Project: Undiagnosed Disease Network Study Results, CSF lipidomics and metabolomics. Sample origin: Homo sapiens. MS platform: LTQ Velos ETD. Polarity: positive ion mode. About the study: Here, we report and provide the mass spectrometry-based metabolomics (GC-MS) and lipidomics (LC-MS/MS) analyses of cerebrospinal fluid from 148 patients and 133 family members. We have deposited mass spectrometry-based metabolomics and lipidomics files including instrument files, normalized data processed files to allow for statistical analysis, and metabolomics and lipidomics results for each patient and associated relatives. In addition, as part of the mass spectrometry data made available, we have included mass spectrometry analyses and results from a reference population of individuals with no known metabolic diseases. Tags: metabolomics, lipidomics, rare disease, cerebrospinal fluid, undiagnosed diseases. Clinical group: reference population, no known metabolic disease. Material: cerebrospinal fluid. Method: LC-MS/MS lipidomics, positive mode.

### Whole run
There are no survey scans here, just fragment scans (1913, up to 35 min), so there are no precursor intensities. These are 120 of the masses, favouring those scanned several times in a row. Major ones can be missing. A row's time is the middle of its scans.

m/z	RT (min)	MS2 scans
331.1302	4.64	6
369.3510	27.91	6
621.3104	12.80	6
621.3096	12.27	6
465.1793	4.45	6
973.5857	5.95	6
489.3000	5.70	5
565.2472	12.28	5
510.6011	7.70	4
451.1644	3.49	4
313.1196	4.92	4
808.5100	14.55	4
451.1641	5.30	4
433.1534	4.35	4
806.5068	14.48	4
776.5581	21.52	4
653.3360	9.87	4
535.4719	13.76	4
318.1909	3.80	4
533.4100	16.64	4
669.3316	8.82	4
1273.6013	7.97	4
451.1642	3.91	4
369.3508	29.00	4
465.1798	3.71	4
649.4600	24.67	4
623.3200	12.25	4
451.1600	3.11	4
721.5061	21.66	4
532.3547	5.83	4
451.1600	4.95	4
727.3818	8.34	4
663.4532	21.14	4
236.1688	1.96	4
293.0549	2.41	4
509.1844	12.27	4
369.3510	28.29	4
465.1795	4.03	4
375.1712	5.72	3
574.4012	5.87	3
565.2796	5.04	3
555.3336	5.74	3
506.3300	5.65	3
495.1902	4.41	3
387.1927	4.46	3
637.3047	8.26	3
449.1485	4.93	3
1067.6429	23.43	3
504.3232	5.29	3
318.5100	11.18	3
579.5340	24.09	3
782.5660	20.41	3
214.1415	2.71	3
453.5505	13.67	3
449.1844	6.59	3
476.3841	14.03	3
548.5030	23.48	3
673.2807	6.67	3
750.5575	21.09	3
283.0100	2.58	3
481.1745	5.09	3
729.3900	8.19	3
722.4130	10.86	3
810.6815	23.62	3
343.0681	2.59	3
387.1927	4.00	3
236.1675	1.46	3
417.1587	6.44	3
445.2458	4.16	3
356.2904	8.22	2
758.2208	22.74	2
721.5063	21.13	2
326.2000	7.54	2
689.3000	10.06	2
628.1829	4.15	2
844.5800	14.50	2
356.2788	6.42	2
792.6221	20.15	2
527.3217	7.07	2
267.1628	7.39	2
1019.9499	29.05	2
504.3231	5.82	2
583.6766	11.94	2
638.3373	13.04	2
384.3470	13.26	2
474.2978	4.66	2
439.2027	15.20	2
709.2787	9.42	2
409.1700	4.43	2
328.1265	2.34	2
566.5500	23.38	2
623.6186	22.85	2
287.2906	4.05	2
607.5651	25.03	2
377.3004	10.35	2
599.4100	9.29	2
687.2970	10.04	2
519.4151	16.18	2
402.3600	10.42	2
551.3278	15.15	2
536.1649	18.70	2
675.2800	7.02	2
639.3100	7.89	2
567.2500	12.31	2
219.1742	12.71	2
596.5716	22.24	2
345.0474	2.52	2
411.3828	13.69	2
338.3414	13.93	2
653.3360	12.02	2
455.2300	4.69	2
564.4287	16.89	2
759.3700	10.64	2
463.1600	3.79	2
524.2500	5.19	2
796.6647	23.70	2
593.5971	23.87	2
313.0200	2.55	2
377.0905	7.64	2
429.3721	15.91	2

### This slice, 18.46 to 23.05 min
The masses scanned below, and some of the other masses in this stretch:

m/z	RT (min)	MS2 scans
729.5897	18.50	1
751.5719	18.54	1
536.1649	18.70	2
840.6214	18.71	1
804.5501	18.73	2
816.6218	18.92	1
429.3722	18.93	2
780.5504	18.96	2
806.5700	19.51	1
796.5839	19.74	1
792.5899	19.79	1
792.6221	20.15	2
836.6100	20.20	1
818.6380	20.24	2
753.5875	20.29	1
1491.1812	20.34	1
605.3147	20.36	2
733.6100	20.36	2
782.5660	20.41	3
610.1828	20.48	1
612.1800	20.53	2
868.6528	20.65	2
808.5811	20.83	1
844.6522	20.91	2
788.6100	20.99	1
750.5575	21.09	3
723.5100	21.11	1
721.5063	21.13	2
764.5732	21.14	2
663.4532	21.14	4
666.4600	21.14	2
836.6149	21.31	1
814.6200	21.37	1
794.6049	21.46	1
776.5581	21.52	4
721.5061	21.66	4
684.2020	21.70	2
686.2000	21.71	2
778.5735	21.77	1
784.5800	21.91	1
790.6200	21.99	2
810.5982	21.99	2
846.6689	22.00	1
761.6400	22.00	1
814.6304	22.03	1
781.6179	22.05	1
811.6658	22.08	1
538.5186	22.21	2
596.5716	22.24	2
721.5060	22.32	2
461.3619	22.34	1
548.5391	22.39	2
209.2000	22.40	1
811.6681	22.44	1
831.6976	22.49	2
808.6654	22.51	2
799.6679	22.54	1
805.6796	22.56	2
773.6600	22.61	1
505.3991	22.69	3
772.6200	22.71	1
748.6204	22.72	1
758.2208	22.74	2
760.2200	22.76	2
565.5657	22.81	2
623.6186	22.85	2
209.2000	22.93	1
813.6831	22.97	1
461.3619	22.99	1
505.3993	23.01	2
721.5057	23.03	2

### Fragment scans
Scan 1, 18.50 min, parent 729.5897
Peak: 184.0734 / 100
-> Level 3: SM 36:2;O2 | C41H81N2O6P | [M+H]+.

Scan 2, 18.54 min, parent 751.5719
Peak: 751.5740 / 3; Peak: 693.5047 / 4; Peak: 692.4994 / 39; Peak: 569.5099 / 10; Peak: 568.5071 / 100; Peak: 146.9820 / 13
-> Comes out with scan 1, and the two masses fit one molecule, C41H81N2O6P, as [M+H]+ there and [M+Na]+ here. So this ion is probably C41H81N2NaO6P+.

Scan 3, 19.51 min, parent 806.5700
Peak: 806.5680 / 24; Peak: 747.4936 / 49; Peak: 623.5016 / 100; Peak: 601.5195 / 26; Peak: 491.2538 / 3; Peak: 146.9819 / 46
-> Assigned product ions: 747.4936 C41H73NaO8P+, 146.9819 C2H5NaO4P+. Probably PC 36:3, C44H82NO8P, as [M+Na]+. (p = 0.83)

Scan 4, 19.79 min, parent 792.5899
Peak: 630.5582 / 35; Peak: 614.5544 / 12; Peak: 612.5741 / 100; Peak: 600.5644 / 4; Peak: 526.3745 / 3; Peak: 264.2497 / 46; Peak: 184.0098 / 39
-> A weak lead: PC 38:4, C46H84NO8P, [M+H-H2O]+. A better scan would help confirm this. (p = 0.67)

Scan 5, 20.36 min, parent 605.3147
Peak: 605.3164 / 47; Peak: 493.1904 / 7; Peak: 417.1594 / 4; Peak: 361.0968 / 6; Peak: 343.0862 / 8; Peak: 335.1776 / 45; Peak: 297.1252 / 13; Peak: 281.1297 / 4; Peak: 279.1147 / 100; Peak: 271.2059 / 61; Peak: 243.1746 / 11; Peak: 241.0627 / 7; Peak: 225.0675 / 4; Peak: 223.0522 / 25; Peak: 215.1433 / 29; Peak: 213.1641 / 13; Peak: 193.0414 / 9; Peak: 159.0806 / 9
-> Peaks explained: 335.1776 C19H28O3P+, 279.1147 C15H20O3P+, 271.2059 C19H27O+, 215.1433 C15H19O+. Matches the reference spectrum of Bis (2,4-di-tert-butylphenyl) pentaerythritol diphosphite. Formula C33H50O6P2, ion [M+H]+, structure CC(C)(C)c1ccc(OP2OCC3(CO2)COP(Oc2ccc(C(C)(C)C)cc2C(C)(C)C)OC3)c(C(C)(C)C)c1.

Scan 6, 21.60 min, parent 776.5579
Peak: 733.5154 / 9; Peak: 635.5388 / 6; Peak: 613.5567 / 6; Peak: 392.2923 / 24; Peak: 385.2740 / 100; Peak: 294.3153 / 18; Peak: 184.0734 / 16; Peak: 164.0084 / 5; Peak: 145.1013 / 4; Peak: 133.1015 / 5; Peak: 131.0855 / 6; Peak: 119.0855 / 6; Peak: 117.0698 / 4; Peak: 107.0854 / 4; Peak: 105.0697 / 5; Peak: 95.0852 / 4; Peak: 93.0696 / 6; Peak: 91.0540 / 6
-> Fragment formulas: 392.2923 C20H43NO4P+, 385.2740 C25H37O3+, 294.3153 C20H40N+. Ion formula C45H79NO7P+; adduct and structure open. (p = 1.00) Likely class: Glycerophospholipids.

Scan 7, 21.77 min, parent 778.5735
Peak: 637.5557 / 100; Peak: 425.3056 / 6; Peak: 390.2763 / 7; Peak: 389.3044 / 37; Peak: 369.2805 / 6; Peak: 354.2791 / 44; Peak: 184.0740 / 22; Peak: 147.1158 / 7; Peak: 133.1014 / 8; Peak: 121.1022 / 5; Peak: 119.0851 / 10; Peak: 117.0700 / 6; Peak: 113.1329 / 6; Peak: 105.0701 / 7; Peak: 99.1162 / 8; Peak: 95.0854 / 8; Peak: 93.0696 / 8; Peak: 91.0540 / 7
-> Fragments: 389.3044 C25H41O3+, 354.2791 C24H36NO+, 184.0740 C5H15NO4P+. Ion formula C45H81NO7P+; adduct and structure open. (p = 1.00)

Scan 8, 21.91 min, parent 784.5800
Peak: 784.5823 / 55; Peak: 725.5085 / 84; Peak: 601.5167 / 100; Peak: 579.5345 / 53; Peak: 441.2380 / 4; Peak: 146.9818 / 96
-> Assigned product ions: 601.5167 C37H70NaO4+, 146.9818 C2H5NaO4P+. Best ion formula, uncertain: C42H84NNaO8P+. (p = 0.63) Likely class: Glycerophospholipids.

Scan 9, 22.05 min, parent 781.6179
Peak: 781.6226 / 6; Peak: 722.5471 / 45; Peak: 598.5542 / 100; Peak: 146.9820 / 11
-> Assigned ions: 722.5471 C40H78NNaO6P+, 598.5542 C38H73NNaO2+, 146.9820 C2H5NaO4P+. Likely formula C43H87N2O6P ([M+Na]+, ion C43H87N2NaO6P+). (p = 0.95) Likely class: Sphingolipids.

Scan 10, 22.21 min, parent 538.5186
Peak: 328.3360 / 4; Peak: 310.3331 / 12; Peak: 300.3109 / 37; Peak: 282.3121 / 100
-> Best ion formula, uncertain: C34H68NO3+. A better scan would help confirm this. Much of the strong signal is not assigned to this ion.

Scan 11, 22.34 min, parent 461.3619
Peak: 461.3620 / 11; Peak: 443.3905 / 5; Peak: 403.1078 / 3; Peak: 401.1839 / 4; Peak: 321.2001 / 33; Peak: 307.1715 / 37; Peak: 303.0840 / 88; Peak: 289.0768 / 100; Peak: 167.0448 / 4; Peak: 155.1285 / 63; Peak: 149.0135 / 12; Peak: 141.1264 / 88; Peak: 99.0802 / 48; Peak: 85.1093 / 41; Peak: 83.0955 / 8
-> Ion formula C29H49O4+; adduct and structure open. A better scan would help confirm this. Much of the strong signal is not assigned to this ion.

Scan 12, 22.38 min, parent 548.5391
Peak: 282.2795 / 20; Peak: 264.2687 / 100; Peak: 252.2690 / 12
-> Lipid: Cer 18:1;O2/18:0 (C36H71NO3, [M+H-H2O]+).

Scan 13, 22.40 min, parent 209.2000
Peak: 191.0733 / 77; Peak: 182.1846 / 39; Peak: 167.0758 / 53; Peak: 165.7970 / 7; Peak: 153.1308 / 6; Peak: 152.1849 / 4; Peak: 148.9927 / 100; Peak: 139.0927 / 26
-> Best ion formula, uncertain: C13H25N2+. A better scan would help confirm this. Much of the strong signal is not assigned to this ion.

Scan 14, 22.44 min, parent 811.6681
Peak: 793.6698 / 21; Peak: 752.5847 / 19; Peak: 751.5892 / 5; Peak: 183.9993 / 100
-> Best ion formula, uncertain: C47H92N2O6P+. A better scan would help confirm this.

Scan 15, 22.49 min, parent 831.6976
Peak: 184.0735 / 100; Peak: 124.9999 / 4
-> Assigned product ions: 184.0735 C5H15NO4P+, 124.9999 C2H6O4P+. Likely formula C47H95N2O7P ([M+H]+, ion C47H96N2O7P+). (p = 0.85)

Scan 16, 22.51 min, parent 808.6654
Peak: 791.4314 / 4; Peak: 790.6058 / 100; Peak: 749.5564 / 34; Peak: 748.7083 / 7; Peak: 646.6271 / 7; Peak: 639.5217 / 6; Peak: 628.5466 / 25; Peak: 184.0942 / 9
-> Best ion formula, uncertain: C48H90NO8+. Much of the strong signal is not assigned to this ion.

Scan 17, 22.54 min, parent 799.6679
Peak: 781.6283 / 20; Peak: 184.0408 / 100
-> Likely formula C46H91N2O6P ([M+H]+, ion C46H92N2O6P+). A better scan would help confirm this. (p = 0.78)

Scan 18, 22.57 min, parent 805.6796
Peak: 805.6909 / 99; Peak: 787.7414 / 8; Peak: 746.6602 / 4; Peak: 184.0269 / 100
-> Best ion formula, uncertain: C45H94N2O7P+. A better scan would help confirm this.

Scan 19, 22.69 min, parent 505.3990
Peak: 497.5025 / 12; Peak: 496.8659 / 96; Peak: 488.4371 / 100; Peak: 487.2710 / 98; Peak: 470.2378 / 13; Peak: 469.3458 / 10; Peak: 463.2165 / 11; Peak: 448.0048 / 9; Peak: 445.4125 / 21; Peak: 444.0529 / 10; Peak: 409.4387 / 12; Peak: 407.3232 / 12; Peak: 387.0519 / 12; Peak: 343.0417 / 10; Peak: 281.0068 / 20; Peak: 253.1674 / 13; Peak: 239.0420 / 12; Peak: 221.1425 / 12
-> Best ion formula, uncertain: C30H53N2O4+. A better scan would help confirm this. Much of the strong signal is not assigned to this ion.

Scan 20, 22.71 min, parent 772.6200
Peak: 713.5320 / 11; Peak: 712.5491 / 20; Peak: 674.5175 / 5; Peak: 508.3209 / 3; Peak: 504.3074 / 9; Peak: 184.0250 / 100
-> Ion formula C44H87NO7P+; adduct and structure open. A better scan would help confirm this.

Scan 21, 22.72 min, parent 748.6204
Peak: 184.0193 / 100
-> Best ion formula, uncertain: C42H87NO7P+. A better scan would help confirm this. Much of the strong signal is not assigned to this ion.

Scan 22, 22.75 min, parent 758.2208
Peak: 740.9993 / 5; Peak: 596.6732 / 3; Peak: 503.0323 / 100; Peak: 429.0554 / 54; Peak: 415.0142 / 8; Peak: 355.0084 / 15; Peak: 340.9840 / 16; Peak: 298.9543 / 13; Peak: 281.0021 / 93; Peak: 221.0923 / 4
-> Likely siloxane background ion. A better scan would help confirm this. (p = 0.93)

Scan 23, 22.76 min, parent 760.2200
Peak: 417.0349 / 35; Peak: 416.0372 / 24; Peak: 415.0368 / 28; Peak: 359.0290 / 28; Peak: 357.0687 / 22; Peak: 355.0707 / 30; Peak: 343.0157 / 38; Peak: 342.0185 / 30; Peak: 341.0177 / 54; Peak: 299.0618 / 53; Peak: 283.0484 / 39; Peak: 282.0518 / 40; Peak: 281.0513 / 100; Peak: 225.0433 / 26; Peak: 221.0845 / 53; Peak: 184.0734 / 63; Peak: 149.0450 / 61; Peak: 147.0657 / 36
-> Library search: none. No confident formula. Small ions: 149.0450 C5H9O5+, 147.0657 C6H11O4+.

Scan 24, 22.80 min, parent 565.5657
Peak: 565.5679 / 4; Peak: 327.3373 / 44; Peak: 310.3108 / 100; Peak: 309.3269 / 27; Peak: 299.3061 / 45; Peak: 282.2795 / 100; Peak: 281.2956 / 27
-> Fragment formulas: 327.3373 C20H43N2O+, 310.3108 C20H40NO+, 309.3269 C20H41N2+, 299.3061 C18H39N2O+, 282.2795 C18H36NO+, 281.2956 C18H37N2+. [M+H]+ of C36H72N2O2; probably N-[2-(hexadecanoylamino)ethyl]octadecanamide, CCCCCCCCCCCCCCCCCC(=O)NCCNC(=O)CCCCCCCCCCCCCCC or a near isomer. (p = 0.73) Likely class: Fatty Acyls.

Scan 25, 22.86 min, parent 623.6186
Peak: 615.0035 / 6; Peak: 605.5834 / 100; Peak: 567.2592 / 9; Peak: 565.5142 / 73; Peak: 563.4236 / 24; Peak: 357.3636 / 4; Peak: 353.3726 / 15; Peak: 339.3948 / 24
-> Likely inorganic or metal-containing ion. A better scan would help confirm this. (p = 0.78)

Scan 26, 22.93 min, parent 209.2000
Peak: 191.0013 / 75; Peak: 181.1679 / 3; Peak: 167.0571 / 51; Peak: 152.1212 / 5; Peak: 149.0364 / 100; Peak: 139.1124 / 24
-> Best ion formula, uncertain: C13H25N2+. A better scan would help confirm this. Much of the strong signal is not assigned to this ion.

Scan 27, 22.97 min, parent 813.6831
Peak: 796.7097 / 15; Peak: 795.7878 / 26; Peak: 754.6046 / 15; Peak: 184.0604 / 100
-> Ion formula C47H94N2O6P+; adduct and structure open. A better scan would help confirm this.

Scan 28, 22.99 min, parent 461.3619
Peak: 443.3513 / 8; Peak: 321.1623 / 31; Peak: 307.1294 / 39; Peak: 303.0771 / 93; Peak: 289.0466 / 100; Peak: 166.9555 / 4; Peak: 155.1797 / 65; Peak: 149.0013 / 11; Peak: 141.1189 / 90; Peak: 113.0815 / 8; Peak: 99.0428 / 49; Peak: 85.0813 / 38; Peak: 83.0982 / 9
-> Ion formula C29H49O4+; adduct and structure open. A better scan would help confirm this. Much of the strong signal is not assigned to this ion.

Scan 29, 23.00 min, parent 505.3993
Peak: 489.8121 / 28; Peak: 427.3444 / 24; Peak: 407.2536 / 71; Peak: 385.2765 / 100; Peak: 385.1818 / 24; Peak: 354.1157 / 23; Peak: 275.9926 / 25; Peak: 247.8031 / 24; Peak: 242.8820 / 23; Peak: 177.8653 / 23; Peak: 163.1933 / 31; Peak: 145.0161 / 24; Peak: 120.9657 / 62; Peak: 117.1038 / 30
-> Best ion formula, uncertain: C30H53N2O4+. A better scan would help confirm this.

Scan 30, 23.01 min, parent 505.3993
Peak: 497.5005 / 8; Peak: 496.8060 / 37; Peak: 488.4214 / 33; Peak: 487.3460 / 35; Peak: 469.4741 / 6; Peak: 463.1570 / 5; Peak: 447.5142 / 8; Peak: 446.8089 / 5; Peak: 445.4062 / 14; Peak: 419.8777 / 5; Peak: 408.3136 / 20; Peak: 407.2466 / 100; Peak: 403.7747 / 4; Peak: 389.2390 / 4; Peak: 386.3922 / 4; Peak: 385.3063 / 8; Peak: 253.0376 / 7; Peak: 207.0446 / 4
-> Best ion formula, uncertain: C30H53N2O4+. A better scan would help confirm this.

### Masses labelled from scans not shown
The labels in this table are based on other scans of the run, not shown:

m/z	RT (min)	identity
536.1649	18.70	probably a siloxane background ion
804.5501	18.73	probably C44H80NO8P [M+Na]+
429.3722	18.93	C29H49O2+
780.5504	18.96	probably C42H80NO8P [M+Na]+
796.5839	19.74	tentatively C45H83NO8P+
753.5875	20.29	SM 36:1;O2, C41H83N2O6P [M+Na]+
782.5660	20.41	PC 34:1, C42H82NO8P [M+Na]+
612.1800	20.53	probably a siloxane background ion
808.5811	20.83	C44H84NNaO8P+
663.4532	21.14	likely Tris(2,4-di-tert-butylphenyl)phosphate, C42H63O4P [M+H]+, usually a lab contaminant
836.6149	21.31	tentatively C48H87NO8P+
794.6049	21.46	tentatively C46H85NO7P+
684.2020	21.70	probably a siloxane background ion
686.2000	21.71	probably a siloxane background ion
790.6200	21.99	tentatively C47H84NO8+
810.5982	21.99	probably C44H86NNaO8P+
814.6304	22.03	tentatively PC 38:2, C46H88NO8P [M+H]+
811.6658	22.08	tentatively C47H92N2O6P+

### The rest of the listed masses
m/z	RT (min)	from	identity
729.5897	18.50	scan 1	SM 36:2;O2, C41H81N2O6P [M+H]+
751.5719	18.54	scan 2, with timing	probably [M+Na]+ of the molecule that gives 729.5897 (SM 36:2;O2)
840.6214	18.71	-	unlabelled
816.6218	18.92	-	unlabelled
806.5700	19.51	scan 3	likely PC 36:3, C44H82NO8P [M+Na]+
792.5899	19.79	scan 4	tentatively PC 38:4, C46H84NO8P [M+H-H2O]+
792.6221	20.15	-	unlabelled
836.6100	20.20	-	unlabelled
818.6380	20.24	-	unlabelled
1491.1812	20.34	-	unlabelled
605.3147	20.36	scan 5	putatively Bis (2,4-di-tert-butylphenyl) pentaerythritol diphosphite, C33H50O6P2 [M+H]+, usually a lab contaminant
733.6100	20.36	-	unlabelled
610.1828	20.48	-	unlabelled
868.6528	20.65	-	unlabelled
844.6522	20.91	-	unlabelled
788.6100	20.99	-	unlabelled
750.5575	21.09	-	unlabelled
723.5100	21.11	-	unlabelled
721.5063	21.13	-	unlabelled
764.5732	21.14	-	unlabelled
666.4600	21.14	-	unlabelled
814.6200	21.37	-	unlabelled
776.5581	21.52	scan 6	C45H79NO7P+
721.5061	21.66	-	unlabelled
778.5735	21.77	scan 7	C45H81NO7P+
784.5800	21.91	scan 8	tentatively C42H84NNaO8P+
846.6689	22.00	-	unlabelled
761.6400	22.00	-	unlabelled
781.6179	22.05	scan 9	probably C43H87N2O6P [M+Na]+
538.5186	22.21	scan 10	tentatively C34H68NO3+ (the spectrum may be mixed)
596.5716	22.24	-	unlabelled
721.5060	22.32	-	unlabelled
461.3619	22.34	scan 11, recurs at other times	probably C29H49O4+ (the spectrum may be mixed) (perhaps background, or a peak's tail)
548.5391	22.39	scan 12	Cer 18:1;O2/18:0, C36H71NO3 [M+H-H2O]+
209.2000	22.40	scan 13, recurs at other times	tentatively C13H25N2+ (the spectrum may be mixed) (perhaps background, or a peak's tail)
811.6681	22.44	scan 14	tentatively C47H92N2O6P+
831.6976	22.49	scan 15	probably C47H95N2O7P [M+H]+
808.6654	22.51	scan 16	tentatively C48H90NO8+ (the spectrum may be mixed)
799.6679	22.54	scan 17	probably C46H91N2O6P [M+H]+
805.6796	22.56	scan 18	tentatively C45H94N2O7P+
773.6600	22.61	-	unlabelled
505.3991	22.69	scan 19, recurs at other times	tentatively C30H53N2O4+ (the spectrum may be mixed) (perhaps background, or a peak's tail)
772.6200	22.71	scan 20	probably C44H87NO7P+
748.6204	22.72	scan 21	tentatively C42H87NO7P+ (the spectrum may be mixed)
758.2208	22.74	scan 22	probably a siloxane background ion
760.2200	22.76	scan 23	unlabelled
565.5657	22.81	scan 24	likely N-[2-(hexadecanoylamino)ethyl]octadecanamide or an isomer, C36H72N2O2 [M+H]+, usually a lab contaminant
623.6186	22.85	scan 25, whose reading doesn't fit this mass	unlabelled
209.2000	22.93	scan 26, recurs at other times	tentatively C13H25N2+ (the spectrum may be mixed) (perhaps background, or a peak's tail)
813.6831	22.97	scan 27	probably C47H94N2O6P+
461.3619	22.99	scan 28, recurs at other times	probably C29H49O4+ (the spectrum may be mixed) (perhaps background, or a peak's tail)
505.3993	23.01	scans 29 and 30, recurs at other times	tentatively C30H53N2O4+ (perhaps background, or a peak's tail)
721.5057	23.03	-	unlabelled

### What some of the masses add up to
- At 18.50 min, 2 masses probably come from one molecule, SM 36:2;O2 (C41H81N2O6P): 729.5897 [M+H]+ and 751.5719 [M+Na]+.